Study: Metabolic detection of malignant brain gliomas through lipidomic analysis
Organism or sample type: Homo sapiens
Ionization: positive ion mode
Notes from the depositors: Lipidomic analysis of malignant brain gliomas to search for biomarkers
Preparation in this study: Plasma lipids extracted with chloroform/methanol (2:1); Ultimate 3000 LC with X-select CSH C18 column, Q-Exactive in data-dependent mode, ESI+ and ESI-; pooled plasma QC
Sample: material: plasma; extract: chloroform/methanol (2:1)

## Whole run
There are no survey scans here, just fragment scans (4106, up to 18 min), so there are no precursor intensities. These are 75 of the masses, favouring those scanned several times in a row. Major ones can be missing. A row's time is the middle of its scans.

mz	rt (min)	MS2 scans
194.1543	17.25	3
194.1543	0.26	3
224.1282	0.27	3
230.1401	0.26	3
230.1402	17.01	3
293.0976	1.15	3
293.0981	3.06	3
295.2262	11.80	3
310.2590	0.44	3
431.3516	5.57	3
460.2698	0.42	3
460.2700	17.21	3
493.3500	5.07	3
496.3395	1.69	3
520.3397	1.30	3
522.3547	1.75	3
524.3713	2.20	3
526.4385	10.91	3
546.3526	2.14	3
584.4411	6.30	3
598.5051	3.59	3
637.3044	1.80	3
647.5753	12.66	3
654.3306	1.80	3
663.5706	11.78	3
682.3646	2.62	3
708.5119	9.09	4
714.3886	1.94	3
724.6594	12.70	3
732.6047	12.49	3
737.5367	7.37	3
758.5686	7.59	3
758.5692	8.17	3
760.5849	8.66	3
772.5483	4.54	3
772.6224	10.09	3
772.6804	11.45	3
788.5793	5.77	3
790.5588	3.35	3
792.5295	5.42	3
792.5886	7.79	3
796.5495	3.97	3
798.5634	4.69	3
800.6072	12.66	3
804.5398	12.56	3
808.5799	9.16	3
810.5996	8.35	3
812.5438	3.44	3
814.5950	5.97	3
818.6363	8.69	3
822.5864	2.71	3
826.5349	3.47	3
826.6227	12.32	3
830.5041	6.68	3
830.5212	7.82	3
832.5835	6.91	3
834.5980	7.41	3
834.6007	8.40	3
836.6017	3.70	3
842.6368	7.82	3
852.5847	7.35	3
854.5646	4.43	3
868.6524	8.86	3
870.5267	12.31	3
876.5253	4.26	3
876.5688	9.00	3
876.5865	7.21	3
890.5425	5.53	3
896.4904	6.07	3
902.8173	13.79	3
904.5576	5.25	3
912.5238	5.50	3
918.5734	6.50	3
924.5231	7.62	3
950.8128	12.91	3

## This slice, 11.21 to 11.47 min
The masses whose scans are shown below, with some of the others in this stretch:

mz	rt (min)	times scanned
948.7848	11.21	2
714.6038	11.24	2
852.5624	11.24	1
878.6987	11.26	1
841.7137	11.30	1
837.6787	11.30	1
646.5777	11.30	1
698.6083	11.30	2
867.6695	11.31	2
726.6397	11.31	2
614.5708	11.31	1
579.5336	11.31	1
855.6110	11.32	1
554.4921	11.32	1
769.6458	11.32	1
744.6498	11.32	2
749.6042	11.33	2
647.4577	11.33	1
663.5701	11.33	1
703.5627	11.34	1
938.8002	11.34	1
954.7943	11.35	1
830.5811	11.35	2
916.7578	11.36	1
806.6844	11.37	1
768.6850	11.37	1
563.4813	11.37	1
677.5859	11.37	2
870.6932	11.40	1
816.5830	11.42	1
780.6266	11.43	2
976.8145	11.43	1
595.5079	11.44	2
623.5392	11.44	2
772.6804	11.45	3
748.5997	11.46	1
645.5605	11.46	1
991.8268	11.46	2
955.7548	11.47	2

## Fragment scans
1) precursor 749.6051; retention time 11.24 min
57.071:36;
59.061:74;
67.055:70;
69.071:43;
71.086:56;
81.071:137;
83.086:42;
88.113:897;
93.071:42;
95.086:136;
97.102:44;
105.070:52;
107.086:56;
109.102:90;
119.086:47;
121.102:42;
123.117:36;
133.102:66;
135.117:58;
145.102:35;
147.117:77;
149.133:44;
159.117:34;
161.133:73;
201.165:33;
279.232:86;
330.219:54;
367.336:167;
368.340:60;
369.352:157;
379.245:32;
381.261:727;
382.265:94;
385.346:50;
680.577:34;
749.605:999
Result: C47H82NaO5+; most likely C47H82O5 as [M+Na]+. No structure assigned. Another ion of the same compound would help confirm this. (p = 0.72).
Peak formulas, by exact mass:
- 57.071 = C4H9+
- 67.055 = C5H7+
- 69.071 = C5H9+
- 71.086 = C5H11+
- 81.071 = C6H9+
- 83.086 = C6H11+
- 93.071 = C7H9+
- 95.086 = C7H11+
- 97.102 = C7H13+
- 105.070 = C8H9+
- 107.086 = C8H11+
- 109.102 = C8H13+
- 119.086 = C9H11+
- 121.102 = C9H13+
- 123.117 = C9H15+
- 133.102 = C10H13+
- 135.117 = C10H15+
- 147.117 = C11H15+
- 149.133 = C11H17+
- 161.133 = C12H17+
- 749.605 = precursor

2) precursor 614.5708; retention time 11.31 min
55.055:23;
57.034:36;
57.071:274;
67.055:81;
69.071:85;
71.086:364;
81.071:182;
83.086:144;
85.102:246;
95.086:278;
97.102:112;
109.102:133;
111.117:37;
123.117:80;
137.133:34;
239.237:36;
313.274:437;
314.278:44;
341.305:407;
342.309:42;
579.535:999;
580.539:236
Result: diacylglycerol; DG 16:0_18:0; C37H72O5; [M+NH4]+.
Peak formulas, by exact mass:
- 57.071 = C4H9+
- 67.055 = C5H7+
- 69.071 = C5H9+
- 71.086 = C5H11+
- 81.071 = C6H9+
- 83.086 = C6H11+
- 85.102 = C6H13+
- 95.086 = C7H11+
- 97.102 = C7H13+
- 109.102 = C8H13+
- 123.117 = C9H15+
- 313.274 = C19H37O3+
- 341.305 = C21H41O3+
- 579.535 = C37H71O4+

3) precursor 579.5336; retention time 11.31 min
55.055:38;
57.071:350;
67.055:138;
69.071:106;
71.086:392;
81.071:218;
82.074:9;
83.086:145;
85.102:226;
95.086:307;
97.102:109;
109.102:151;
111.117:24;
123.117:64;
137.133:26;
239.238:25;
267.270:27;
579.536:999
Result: Appears at about the same time as scan 2, and together they fit one molecule, C37H72O5, as [M+NH4]+ there and [M+H-H2O]+ here. That would make the ion C37H71O4+.
Peak formulas, by exact mass:
- 55.055 = C4H7+
- 57.071 = C4H9+
- 67.055 = C5H7+
- 69.071 = C5H9+
- 71.086 = C5H11+
- 81.071 = C6H9+
- 83.086 = C6H11+
- 85.102 = C6H13+
- 95.086 = C7H11+
- 97.102 = C7H13+
- 109.102 = C8H13+
- 111.117 = C8H15+
- 123.117 = C9H15+
- 137.133 = C10H17+
- 239.238 = C16H31O+
- 267.270 = C18H35O+
- 579.536 = precursor

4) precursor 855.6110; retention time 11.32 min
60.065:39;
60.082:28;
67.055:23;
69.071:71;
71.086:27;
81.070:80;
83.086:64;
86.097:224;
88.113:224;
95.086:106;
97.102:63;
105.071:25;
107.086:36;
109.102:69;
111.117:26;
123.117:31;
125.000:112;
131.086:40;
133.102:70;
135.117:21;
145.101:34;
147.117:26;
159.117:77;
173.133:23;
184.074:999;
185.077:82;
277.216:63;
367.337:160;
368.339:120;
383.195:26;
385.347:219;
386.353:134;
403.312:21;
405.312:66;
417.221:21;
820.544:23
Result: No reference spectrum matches. No formula scored well. Small ions: 159.117 C12H15+, 133.102 C10H13+, 109.102 C8H13+, 97.102 C7H13+, 95.086 C7H11+, 88.113 C5H14N+, 86.097 C5H12N+, 83.086 C6H11+, 81.070 C6H9+, 69.071 C5H9+.

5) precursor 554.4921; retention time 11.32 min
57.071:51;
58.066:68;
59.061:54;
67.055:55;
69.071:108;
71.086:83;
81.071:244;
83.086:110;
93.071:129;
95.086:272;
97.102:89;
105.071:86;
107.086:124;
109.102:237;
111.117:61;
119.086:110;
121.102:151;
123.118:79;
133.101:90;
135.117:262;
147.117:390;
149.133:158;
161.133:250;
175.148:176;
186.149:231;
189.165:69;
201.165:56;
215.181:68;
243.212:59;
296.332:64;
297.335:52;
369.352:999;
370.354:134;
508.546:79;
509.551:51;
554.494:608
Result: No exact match. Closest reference: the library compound, CC(C)CCCC(C)C1CCC2C3CC=C4CC(NC5(C(=O)O)CCCC5)CCC4(C)C3CCC12C ([M+H]+ 498.4306), shifted by +56.0626 (+C4H8). That gives C37H63NO2 ([M+H]+). The formula is firmer than the structure.
Peak formulas, by exact mass:
- 67.055 = C5H7+
- 69.071 = C5H9+
- 81.071 = C6H9+
- 83.086 = C6H11+
- 93.071 = C7H9+
- 95.086 = C7H11+
- 97.102 = C7H13+
- 105.071 = C8H9+
- 107.086 = C8H11+
- 109.102 = C8H13+
- 111.117 = C8H15+
- 119.086 = C9H11+
- 121.102 = C9H13+
- 123.118 = C9H15+
- 133.101 = C10H13+
- 135.117 = C10H15+
- 147.117 = C11H15+
- 149.133 = C11H17+
- 161.133 = C12H17+
- 175.148 = C13H19+
- 186.149 = C10H20NO2+
- 189.165 = C14H21+
- 201.165 = C15H21+
- 215.181 = C16H23+
- 243.212 = C18H27+
- 369.352 = C27H45+
- 554.494 = precursor

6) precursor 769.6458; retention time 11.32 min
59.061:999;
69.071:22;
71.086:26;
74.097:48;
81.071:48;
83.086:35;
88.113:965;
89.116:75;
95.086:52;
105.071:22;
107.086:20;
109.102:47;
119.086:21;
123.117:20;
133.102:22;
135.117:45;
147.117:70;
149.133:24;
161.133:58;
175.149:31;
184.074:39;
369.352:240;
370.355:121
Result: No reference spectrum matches. No formula scored well. Small ions: 161.133 C12H17+, 147.117 C11H15+, 95.086 C7H11+, 88.113 C5H14N+, 59.061 C2H7N2+.

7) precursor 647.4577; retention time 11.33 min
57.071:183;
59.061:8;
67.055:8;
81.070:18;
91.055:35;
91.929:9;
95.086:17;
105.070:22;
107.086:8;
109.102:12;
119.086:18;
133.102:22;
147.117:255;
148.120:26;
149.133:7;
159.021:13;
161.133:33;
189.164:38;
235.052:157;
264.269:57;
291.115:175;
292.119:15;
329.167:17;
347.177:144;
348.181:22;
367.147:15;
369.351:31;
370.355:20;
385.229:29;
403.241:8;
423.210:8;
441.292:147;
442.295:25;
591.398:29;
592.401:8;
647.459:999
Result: C42H64O3P+; most likely C42H63O3P as [M+H]+. No structure assigned. (p = 0.94). Class: Benzene and substituted derivatives.
Peak formulas, by exact mass:
- 57.071 = C4H9+
- 81.070 = C6H9+
- 91.055 = C7H7+
- 95.086 = C7H11+
- 105.070 = C8H9+
- 109.102 = C8H13+
- 119.086 = C9H11+
- 133.102 = C10H13+
- 147.117 = C11H15+
- 159.021 = C6H8O3P+
- 161.133 = C12H17+
- 189.164 = C14H21+
- 235.052 = C12H12O3P+
- 291.115 = C16H20O3P+
- 347.177 = C20H28O3P+
- 367.147 = C22H24O3P+
- 369.351 = C27H45+
- 591.398 = C38H56O3P+
- 647.459 = precursor

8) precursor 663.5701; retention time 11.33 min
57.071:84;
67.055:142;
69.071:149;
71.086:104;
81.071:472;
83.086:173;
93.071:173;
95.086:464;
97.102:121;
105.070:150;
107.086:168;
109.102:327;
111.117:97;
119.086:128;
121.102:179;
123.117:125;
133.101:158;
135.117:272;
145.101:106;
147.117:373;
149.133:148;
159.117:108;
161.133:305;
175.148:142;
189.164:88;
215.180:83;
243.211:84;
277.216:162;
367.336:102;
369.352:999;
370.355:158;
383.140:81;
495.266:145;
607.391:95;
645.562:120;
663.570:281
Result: C45H75O3+; most likely C45H74O3 as [M+H]+. No structure assigned. (p = 0.95). Class: Steroids and steroid derivatives.
Peak formulas, by exact mass:
- 57.071 = C4H9+
- 67.055 = C5H7+
- 69.071 = C5H9+
- 71.086 = C5H11+
- 81.071 = C6H9+
- 83.086 = C6H11+
- 93.071 = C7H9+
- 95.086 = C7H11+
- 97.102 = C7H13+
- 105.070 = C8H9+
- 107.086 = C8H11+
- 109.102 = C8H13+
- 111.117 = C8H15+
- 119.086 = C9H11+
- 121.102 = C9H13+
- 123.117 = C9H15+
- 133.101 = C10H13+
- 135.117 = C10H15+
- 145.101 = C11H13+
- 147.117 = C11H15+
- 149.133 = C11H17+
- 159.117 = C12H15+
- 161.133 = C12H17+
- 175.148 = C13H19+
- 189.164 = C14H21+
- 215.180 = C16H23+
- 243.211 = C18H27+
- 277.216 = C18H29O2+
- 367.336 = C27H43+
- 369.352 = C27H45+
- 645.562 = C45H73O2+
- 663.570 = precursor

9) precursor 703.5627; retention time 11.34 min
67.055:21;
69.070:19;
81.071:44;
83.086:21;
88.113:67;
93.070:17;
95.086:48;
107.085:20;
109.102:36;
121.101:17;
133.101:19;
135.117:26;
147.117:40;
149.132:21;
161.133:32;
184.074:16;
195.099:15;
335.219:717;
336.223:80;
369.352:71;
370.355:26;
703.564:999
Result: C45H76NaO4+; most likely C45H76O4 as [M+Na]+. No structure assigned. (p = 0.78). Class: Steroids and steroid derivatives.
Peak formulas, by exact mass:
- 81.071 = C6H9+
- 95.086 = C7H11+
- 109.102 = C8H13+
- 147.117 = C11H15+
- 161.133 = C12H17+
- 335.219 = C18H32NaO4+
- 703.564 = precursor

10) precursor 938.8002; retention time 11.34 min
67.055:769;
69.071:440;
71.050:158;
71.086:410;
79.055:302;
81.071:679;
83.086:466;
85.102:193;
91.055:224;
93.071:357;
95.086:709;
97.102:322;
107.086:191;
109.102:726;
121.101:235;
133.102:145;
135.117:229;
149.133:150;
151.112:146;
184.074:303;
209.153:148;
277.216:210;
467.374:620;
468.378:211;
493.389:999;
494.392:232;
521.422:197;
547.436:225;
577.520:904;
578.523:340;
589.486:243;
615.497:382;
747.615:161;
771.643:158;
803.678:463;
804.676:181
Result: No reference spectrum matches. No formula scored well. Small ions: 149.133 C11H17+, 135.117 C10H15+, 133.102 C10H13+, 121.101 C9H13+, 109.102 C8H13+, 107.086 C8H11+, 97.102 C7H13+, 95.086 C7H11+, 93.071 C7H9+, 91.055 C7H7+, 85.102 C6H13+, 83.086 C6H11+, 81.071 C6H9+, 79.055 C6H7+, 71.086 C5H11+, 71.050 C4H7O+, 69.071 C5H9+, 67.055 C5H7+.

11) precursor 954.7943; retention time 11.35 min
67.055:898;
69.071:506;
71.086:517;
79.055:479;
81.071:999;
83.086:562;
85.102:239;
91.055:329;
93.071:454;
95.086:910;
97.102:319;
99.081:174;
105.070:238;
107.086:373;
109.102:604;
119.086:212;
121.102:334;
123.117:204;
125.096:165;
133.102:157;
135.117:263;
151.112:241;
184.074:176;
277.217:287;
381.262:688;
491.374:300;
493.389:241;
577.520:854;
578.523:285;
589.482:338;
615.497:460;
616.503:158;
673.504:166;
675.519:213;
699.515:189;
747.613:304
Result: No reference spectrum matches. No formula scored well. Small ions: 135.117 C10H15+, 133.102 C10H13+, 123.117 C9H15+, 121.102 C9H13+, 119.086 C9H11+, 109.102 C8H13+, 107.086 C8H11+, 105.070 C8H9+, 99.081 C6H11O+, 97.102 C7H13+, 95.086 C7H11+, 93.071 C7H9+, 91.055 C7H7+, 85.102 C6H13+, 83.086 C6H11+, 81.071 C6H9+, 79.055 C6H7+, 71.086 C5H11+, 69.071 C5H9+, 67.055 C5H7+.

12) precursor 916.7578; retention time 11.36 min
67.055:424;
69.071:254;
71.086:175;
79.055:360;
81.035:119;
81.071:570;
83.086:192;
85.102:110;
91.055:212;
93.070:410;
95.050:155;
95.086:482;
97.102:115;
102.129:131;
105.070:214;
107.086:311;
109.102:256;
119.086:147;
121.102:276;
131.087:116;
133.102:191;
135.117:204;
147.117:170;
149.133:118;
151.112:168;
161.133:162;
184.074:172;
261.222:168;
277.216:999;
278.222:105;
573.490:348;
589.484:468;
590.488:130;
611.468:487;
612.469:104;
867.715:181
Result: Best ion formula, uncertain: C56H102NO8+.
Peak formulas, by exact mass:
- 67.055 = C5H7+
- 69.071 = C5H9+
- 71.086 = C5H11+
- 79.055 = C6H7+
- 81.035 = C5H5O+
- 81.071 = C6H9+
- 83.086 = C6H11+
- 85.102 = C6H13+
- 91.055 = C7H7+
- 93.070 = C7H9+
- 95.050 = C6H7O+
- 95.086 = C7H11+
- 97.102 = C7H13+
- 105.070 = C8H9+
- 107.086 = C8H11+
- 109.102 = C8H13+
- 119.086 = C9H11+
- 121.102 = C9H13+
- 131.087 = C10H11+
- 133.102 = C10H13+
- 135.117 = C10H15+
- 147.117 = C11H15+
- 149.133 = C11H17+
- 151.112 = C10H15O+
- 161.133 = C12H17+
- 261.222 = C18H29O+
- 277.216 = C18H29O2+
- 573.490 = C37H65O4+
- 589.484 = C37H65O5+
- 867.715 = C55H95O7+

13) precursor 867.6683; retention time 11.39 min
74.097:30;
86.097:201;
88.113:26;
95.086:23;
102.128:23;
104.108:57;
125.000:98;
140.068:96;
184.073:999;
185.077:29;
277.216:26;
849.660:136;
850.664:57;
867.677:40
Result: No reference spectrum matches. No formula scored well. Mass differences fit H2O to 849.660. Small ions: 104.108 C5H14NO+, 86.097 C5H12N+.

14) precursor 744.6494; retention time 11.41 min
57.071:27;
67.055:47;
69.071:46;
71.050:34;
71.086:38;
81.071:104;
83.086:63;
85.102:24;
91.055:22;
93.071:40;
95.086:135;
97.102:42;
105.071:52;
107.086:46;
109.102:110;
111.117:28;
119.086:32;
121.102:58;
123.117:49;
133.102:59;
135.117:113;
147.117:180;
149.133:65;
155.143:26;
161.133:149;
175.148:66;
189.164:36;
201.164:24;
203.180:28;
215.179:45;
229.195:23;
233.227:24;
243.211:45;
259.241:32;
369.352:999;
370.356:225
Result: Comes out with scan 1, and the two masses fit one molecule, C47H82O5, as [M+Na]+ there and [M+NH4]+ here. That would make the ion C47H86NO5+.
Peak formulas, by exact mass:
- 67.055 = C5H7+
- 69.071 = C5H9+
- 81.071 = C6H9+
- 83.086 = C6H11+
- 95.086 = C7H11+
- 97.102 = C7H13+
- 105.071 = C8H9+
- 107.086 = C8H11+
- 109.102 = C8H13+
- 121.102 = C9H13+
- 123.117 = C9H15+
- 133.102 = C10H13+
- 135.117 = C10H15+
- 147.117 = C11H15+
- 149.133 = C11H17+
- 161.133 = C12H17+
- 175.148 = C13H19+
- 215.179 = C16H23+
- 243.211 = C18H27+
- 369.352 = C27H45+

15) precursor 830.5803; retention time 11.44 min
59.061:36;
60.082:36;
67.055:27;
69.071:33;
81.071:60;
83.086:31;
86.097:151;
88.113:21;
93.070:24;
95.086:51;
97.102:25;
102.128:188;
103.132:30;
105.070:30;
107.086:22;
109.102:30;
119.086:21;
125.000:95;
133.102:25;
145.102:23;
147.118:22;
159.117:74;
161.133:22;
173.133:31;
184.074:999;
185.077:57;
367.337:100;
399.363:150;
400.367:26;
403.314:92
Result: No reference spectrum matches. No formula scored well. Small ions: 159.117 C12H15+, 102.128 C6H16N+, 95.086 C7H11+, 86.097 C5H12N+, 81.071 C6H9+.

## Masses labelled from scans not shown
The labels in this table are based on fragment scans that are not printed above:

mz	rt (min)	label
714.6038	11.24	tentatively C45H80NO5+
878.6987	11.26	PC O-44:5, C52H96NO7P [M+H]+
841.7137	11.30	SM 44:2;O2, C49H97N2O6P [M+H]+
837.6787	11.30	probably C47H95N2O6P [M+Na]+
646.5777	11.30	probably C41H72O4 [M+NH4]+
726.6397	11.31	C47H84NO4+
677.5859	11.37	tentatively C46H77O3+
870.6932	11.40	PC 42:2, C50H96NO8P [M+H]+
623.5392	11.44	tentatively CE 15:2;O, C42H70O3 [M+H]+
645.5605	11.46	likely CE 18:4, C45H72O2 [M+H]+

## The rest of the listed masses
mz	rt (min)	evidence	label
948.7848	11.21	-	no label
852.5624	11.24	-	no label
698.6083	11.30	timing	probably [M+NH4]+ of the molecule that gives 703.5627 (C45H76O4)
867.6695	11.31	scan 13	no label
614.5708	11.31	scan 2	DG 16:0_18:0, C37H72O5 [M+NH4]+
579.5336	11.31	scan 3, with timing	probably [M+H-H2O]+ of the molecule that gives 614.5708 (DG 16:0_18:0)
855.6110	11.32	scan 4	no label
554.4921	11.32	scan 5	probably C37H63NO2 [M+H]+
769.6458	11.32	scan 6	no label
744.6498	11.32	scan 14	probably C47H82O5 [M+NH4]+
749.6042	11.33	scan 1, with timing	probably [M+Na]+ of the molecule that gives 744.6498 (C47H82O5)
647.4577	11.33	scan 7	probably C42H63O3P [M+H]+
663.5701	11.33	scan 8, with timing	probably [M+H-H2O]+ of the molecule that gives 703.5627 (C45H76O4)
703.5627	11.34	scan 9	probably C45H76O4 [M+Na]+
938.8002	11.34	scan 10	no label
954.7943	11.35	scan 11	no label
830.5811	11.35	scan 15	no label
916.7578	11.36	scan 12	tentatively C56H102NO8+
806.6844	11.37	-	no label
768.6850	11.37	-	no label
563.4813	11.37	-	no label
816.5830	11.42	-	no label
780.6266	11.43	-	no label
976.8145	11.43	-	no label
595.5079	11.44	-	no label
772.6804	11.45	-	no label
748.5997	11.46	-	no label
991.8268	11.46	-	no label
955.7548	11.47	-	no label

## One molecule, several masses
- At 11.31 min, 2 masses probably come from one molecule, DG 16:0_18:0 (C37H72O5): 614.5708 [M+NH4]+ and 579.5336 [M+H-H2O]+.
- At 11.32 min, 2 masses probably come from one molecule, C47H82O5: 744.6498 [M+NH4]+ and 749.6042 [M+Na]+.
- At 11.34 min, 3 masses probably come from one molecule, C45H76O4: 703.5627 [M+Na]+, 698.6083 [M+NH4]+ and 663.5701 [M+H-H2O]+.